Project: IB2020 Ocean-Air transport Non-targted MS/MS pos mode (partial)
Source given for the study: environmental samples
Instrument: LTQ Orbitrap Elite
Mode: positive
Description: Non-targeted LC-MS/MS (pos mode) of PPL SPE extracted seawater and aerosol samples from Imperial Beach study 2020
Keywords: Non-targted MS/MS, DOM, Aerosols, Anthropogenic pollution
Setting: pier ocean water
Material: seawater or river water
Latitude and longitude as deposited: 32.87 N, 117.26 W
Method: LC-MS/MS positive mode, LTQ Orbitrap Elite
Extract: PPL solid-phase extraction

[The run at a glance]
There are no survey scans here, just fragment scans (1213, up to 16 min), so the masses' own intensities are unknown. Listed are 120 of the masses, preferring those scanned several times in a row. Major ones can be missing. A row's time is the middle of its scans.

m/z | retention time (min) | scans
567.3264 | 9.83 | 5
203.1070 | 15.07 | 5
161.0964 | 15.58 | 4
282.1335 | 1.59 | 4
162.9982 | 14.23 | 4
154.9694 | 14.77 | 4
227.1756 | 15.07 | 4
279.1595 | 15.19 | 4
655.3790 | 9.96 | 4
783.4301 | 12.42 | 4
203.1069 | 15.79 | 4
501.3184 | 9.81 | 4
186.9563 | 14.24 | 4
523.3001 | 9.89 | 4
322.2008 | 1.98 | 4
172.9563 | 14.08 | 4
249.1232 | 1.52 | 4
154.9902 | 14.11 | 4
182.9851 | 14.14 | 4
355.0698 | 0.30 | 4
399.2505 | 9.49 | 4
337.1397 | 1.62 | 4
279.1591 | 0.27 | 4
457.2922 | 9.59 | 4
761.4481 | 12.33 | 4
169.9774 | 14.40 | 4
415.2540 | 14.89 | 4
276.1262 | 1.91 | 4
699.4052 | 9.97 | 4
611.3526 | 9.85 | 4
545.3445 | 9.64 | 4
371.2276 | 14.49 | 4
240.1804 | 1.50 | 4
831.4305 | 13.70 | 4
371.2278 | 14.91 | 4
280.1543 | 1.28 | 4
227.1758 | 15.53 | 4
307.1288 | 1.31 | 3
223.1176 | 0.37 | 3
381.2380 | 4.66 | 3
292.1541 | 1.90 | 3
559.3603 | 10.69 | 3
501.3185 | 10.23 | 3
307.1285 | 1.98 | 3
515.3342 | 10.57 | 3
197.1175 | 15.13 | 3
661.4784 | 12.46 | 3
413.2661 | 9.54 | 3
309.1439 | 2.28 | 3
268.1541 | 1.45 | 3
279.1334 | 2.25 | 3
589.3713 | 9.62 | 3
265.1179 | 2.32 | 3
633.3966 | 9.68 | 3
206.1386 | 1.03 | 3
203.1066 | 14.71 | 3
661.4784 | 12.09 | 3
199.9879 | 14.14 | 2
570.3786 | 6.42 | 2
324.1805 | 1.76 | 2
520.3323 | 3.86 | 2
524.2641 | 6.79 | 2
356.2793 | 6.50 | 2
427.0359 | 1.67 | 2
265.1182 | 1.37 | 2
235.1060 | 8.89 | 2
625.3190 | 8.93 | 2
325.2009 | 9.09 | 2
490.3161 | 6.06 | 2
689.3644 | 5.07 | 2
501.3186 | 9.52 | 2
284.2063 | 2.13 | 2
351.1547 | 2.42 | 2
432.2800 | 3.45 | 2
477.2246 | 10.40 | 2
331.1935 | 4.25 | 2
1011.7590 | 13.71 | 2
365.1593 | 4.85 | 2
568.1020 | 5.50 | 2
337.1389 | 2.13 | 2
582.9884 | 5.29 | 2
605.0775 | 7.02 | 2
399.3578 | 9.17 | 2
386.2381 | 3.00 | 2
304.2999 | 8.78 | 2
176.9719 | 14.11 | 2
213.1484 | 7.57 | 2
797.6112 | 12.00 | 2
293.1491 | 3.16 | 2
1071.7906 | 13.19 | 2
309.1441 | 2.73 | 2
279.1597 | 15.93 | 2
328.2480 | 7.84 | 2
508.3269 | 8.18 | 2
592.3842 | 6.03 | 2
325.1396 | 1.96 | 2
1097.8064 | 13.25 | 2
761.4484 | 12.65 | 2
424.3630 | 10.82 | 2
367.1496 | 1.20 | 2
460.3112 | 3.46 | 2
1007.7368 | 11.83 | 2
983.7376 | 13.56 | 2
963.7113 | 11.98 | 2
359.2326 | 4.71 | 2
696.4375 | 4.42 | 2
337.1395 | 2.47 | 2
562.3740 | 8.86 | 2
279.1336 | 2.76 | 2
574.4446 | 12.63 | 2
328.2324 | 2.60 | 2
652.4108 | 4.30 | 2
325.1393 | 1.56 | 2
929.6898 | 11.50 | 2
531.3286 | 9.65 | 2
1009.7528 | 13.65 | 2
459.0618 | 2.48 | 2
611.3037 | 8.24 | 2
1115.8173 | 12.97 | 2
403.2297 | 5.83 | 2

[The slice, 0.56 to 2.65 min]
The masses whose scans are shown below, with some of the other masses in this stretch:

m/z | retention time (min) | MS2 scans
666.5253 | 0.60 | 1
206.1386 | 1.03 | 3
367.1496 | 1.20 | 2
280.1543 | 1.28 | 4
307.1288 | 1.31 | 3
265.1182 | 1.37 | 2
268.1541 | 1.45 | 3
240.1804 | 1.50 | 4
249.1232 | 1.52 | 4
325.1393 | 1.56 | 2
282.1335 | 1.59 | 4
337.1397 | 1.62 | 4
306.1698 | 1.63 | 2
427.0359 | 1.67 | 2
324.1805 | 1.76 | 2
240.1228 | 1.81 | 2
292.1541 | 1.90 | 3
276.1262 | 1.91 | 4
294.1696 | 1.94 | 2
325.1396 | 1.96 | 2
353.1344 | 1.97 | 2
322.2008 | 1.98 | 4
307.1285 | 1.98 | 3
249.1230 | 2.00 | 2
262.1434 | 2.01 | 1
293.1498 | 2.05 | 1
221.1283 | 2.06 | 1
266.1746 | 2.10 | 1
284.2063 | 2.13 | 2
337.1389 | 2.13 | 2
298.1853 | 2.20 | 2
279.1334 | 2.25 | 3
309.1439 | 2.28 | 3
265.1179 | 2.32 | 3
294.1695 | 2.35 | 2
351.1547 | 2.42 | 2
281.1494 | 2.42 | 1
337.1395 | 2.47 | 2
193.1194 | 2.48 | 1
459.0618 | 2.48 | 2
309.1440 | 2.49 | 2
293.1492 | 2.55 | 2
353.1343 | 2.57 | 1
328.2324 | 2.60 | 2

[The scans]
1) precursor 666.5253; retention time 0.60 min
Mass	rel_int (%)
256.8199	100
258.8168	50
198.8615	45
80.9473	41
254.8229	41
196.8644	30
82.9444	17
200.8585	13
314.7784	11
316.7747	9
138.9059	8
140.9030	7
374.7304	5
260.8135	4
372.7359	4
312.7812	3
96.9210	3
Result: Likely inorganic or metal-containing ion. Confidence 0.80.

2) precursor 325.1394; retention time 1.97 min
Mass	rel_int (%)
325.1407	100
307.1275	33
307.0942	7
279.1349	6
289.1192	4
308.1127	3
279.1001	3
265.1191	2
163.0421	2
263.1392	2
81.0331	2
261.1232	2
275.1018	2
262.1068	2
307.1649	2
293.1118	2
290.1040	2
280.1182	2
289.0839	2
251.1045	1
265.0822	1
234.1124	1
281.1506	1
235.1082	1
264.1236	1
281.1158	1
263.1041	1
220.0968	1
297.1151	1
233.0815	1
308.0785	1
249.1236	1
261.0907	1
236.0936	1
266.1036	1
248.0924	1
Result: Losses from the precursor: H2O to 307.1275. Fragments with one fitting formula: 81.0331 C5H5O+. Candidate ion formulas, none certain: C15H21N2O6+ 0.86. If right, neutral C15H20N2O6, [M+H]+.

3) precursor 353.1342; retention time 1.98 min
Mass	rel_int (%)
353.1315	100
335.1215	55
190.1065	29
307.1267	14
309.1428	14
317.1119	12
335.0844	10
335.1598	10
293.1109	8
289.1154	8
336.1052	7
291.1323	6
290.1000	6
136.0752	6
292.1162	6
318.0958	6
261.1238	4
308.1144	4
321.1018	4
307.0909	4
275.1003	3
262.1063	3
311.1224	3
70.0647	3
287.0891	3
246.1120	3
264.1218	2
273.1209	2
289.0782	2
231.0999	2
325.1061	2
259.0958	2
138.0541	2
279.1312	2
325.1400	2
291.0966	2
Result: Best ion formula, uncertain: C16H21N2O7+. Confidence 0.61.

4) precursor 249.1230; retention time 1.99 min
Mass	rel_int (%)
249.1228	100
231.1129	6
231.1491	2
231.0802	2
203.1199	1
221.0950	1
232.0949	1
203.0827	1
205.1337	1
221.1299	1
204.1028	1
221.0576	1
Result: Losses from the precursor: NH3 to 232.0949. Ion C13H17N2O3+, likely [M+H]+ of C13H16N2O3; structure open.

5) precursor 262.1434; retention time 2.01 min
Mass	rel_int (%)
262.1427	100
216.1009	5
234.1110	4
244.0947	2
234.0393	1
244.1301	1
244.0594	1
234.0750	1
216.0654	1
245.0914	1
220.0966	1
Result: Losses from the precursor: C2H4 to 234.1110, C3H6 to 220.0966, C2H6O to 216.1009. Best ion formula, uncertain: C15H20NO3+. This ion alone may not settle the call. Confidence 0.69.

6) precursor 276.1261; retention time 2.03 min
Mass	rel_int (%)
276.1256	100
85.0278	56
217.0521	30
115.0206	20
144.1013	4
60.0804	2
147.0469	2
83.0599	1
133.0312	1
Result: Losses from the precursor: C3H9N to 217.0521. Assigned product ions: 217.0521 C9H13O4S+, 85.0278 C4H5O2+. Best ion formula, uncertain: C12H22NO4S+. Confidence 0.88.

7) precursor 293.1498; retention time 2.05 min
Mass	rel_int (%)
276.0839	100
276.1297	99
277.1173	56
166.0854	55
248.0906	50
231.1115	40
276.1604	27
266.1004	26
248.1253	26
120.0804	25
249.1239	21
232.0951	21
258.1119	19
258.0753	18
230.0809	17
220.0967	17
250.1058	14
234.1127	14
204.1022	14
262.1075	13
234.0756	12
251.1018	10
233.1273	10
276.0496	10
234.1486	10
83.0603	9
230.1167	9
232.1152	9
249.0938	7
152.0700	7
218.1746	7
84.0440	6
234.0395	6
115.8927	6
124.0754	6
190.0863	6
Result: Losses from the precursor: CH5N to 262.1075, H2O + NH3 to 258.1119, C2H7N to 248.0906, C3H9N to 234.0756. Best ion formula, uncertain: C15H21N2O4+. This scan alone may not settle the call.

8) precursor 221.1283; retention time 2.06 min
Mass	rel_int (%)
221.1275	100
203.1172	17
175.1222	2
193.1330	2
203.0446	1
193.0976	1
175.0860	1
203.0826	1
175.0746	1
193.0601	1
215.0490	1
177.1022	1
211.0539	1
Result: Losses from the precursor: H2O to 203.1172, CO to 193.1330, CH2O2 to 175.1222. Fragments: 203.1172 C12H15N2O+, 193.1330 C11H17N2O+, 175.1222 C11H15N2+, 175.0860 C10H11N2O+. Ion C12H17N2O2+, likely [M+H]+ of C12H16N2O2; structure open. Confidence 0.77.
Chance of each structure for C12H16N2O2 [M+H]+: 6% Collacyclumine C, CC1=C2NC(C)(C)C(=O)C2=NC(C)(C)C1=O; 4% 4-(5,6,7,8-tetrahydro-1,8-naphthyridin-2-yl)butanoic acid, O=C(O)CCCc1ccc2c(n1)NCCC2; 90% none of these

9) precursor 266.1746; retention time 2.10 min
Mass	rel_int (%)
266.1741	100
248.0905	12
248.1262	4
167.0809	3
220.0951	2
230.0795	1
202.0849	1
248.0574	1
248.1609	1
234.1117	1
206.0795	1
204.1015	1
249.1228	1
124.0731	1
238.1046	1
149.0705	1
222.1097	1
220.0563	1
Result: Best ion formula, uncertain: C15H24NO3+. This scan alone may not settle the call.

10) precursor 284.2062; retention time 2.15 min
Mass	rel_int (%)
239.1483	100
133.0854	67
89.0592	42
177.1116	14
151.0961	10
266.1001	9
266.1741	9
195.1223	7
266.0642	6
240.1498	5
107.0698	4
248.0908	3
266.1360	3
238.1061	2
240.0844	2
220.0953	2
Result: Losses from the precursor: C2H7N to 239.1483. Fragments: 239.1483 C10H23O6+, 151.0961 C6H15O4+, 133.0854 C6H13O3+, 89.0592 C4H9O2+. Tentatively 3,6,9,12,15-Pentaoxaheptadecan-1-ol, CCOCCOCCOCCOCCOCCO (C12H26O6, [M+NH4]+). Confidence 0.53. Likely class: Organooxygen compounds.
Chance of each structure for C12H26O6 [M+NH4]+: 53% 3,6,9,12,15-Pentaoxaheptadecan-1-ol, CCOCCOCCOCCOCCOCCO; 47% none of these

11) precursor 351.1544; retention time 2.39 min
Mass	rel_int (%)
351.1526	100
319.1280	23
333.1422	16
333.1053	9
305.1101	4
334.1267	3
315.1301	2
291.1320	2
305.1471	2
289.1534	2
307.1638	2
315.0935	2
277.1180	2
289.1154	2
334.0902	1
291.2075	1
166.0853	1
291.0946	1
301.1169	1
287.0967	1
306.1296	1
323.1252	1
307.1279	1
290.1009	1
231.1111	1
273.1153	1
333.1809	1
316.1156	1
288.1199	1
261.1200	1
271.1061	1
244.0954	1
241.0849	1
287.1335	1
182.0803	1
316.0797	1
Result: Losses from the precursor: NH3 to 334.1267, H2O to 333.1422, CH4O to 319.1280. Best ion formula, uncertain: C17H23N2O6+. Confidence 0.75.

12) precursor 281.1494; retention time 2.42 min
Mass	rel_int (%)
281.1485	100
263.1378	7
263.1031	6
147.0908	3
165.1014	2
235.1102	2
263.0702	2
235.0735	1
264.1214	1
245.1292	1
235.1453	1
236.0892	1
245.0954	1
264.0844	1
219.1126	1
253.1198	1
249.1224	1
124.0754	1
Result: Losses from the precursor: NH3 to 264.1214, H2O to 263.1378. Fragment formulas: 264.1214 C14H18NO4+, 263.1378 C14H19N2O3+, 165.1014 C9H13N2O+, 147.0908 C9H11N2+. Best ion formula, uncertain: C14H21N2O4+. Confidence 0.78.

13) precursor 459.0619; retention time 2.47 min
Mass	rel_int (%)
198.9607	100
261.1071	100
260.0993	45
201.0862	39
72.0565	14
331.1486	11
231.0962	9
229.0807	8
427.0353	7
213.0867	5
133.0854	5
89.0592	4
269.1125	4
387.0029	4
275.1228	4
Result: Candidate ion formulas, none certain: C18H20ClN2O8S+ 0.26.

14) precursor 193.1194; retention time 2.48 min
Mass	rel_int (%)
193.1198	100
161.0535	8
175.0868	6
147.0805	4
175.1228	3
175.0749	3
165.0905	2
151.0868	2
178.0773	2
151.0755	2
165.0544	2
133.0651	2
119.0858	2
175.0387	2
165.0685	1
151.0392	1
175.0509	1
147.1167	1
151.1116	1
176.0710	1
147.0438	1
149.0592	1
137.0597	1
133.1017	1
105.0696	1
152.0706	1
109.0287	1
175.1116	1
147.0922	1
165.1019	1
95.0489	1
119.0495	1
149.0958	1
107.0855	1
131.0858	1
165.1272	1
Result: Fragments with one fitting formula: 165.1019 C9H13N2O+, 151.1116 C10H15O+, 149.0958 C10H13O+.

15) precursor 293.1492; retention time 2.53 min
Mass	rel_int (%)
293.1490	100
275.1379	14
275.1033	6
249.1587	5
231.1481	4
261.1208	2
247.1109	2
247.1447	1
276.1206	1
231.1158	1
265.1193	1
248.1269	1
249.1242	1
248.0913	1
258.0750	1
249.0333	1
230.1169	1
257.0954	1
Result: Losses from the precursor: H2O to 275.1379, CH4O to 261.1208, CO2 to 249.1587. Tentatively Epiderstatin, CC1CC(C)C(O)=NC1=CC(=O)CC1CC(=O)N=C(O)C1 (C15H20N2O4, [M+H]+). Confidence 0.56.
Chance of each structure for C15H20N2O4 [M+H]+: 56% Epiderstatin, CC1CC(C)C(O)=NC1=CC(=O)CC1CC(=O)N=C(O)C1; 3% CC1(C)CC(=N)C(=C(O)CC2CC(=O)NC(=O)C2)C(=O)C1; 41% none of these

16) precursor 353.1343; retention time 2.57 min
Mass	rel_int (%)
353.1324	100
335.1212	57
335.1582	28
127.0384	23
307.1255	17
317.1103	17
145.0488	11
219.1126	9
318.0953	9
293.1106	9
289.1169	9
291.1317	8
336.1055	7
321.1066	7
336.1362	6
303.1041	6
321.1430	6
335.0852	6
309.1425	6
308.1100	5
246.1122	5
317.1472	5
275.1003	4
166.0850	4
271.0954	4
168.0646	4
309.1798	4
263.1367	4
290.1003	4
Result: Likely metal adduct ion. Confidence 0.52.

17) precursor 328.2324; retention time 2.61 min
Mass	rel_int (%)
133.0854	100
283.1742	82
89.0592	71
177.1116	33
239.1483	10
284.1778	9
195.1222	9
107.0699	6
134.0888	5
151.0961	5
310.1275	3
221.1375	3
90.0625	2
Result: Losses from the precursor: C2H7N to 283.1742. Ion C14H34NO7+, likely [M+NH4]+ of C14H30O7; structure open. Confidence 0.89. Likely class: Organooxygen compounds.
Chance of each structure for C14H30O7 [M+NH4]+: 61% CCOCCOCCOCCOCCOCCOCCO; 39% none of these

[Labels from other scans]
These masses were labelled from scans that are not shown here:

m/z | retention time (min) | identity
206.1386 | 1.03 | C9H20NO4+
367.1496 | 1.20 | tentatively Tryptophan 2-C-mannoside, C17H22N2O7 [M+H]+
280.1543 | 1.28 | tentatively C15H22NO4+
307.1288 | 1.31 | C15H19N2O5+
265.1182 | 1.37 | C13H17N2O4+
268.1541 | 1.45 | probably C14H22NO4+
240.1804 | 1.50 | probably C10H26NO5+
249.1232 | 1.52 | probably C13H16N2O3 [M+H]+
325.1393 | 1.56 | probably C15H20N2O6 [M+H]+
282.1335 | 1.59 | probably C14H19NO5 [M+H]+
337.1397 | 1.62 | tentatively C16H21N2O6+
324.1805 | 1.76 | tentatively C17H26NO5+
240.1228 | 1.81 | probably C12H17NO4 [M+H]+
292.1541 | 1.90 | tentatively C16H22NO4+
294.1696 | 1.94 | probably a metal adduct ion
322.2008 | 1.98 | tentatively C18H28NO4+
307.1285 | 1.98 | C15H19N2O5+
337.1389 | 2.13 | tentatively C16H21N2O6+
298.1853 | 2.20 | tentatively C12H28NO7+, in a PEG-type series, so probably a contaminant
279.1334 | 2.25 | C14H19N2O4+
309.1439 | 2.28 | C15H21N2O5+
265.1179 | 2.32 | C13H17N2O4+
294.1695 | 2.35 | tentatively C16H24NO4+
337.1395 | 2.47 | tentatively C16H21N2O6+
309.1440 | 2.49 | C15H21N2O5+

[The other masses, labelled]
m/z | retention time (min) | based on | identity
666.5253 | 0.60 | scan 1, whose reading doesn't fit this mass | unknown
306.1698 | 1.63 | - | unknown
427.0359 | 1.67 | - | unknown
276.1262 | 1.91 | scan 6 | tentatively C12H22NO4S+
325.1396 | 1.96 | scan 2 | unknown
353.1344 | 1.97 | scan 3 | tentatively C16H21N2O7+
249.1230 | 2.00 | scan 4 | probably C13H16N2O3 [M+H]+
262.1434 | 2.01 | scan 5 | tentatively C15H20NO3+
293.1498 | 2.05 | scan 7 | tentatively C15H21N2O4+
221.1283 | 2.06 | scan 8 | probably C12H16N2O2 [M+H]+
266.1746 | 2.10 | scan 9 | tentatively C15H24NO3+
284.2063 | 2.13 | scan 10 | tentatively 3,6,9,12,15-Pentaoxaheptadecan-1-ol, C12H26O6 [M+NH4]+, usually a lab contaminant
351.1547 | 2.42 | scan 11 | tentatively C17H23N2O6+
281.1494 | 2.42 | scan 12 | tentatively C14H21N2O4+
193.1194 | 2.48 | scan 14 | unknown
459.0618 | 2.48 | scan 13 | unknown
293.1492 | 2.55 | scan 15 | tentatively Epiderstatin, C15H20N2O4 [M+H]+
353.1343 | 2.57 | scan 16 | probably a metal adduct ion
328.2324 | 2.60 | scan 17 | probably C14H30O7 [M+NH4]+, in a PEG-type series, so probably a contaminant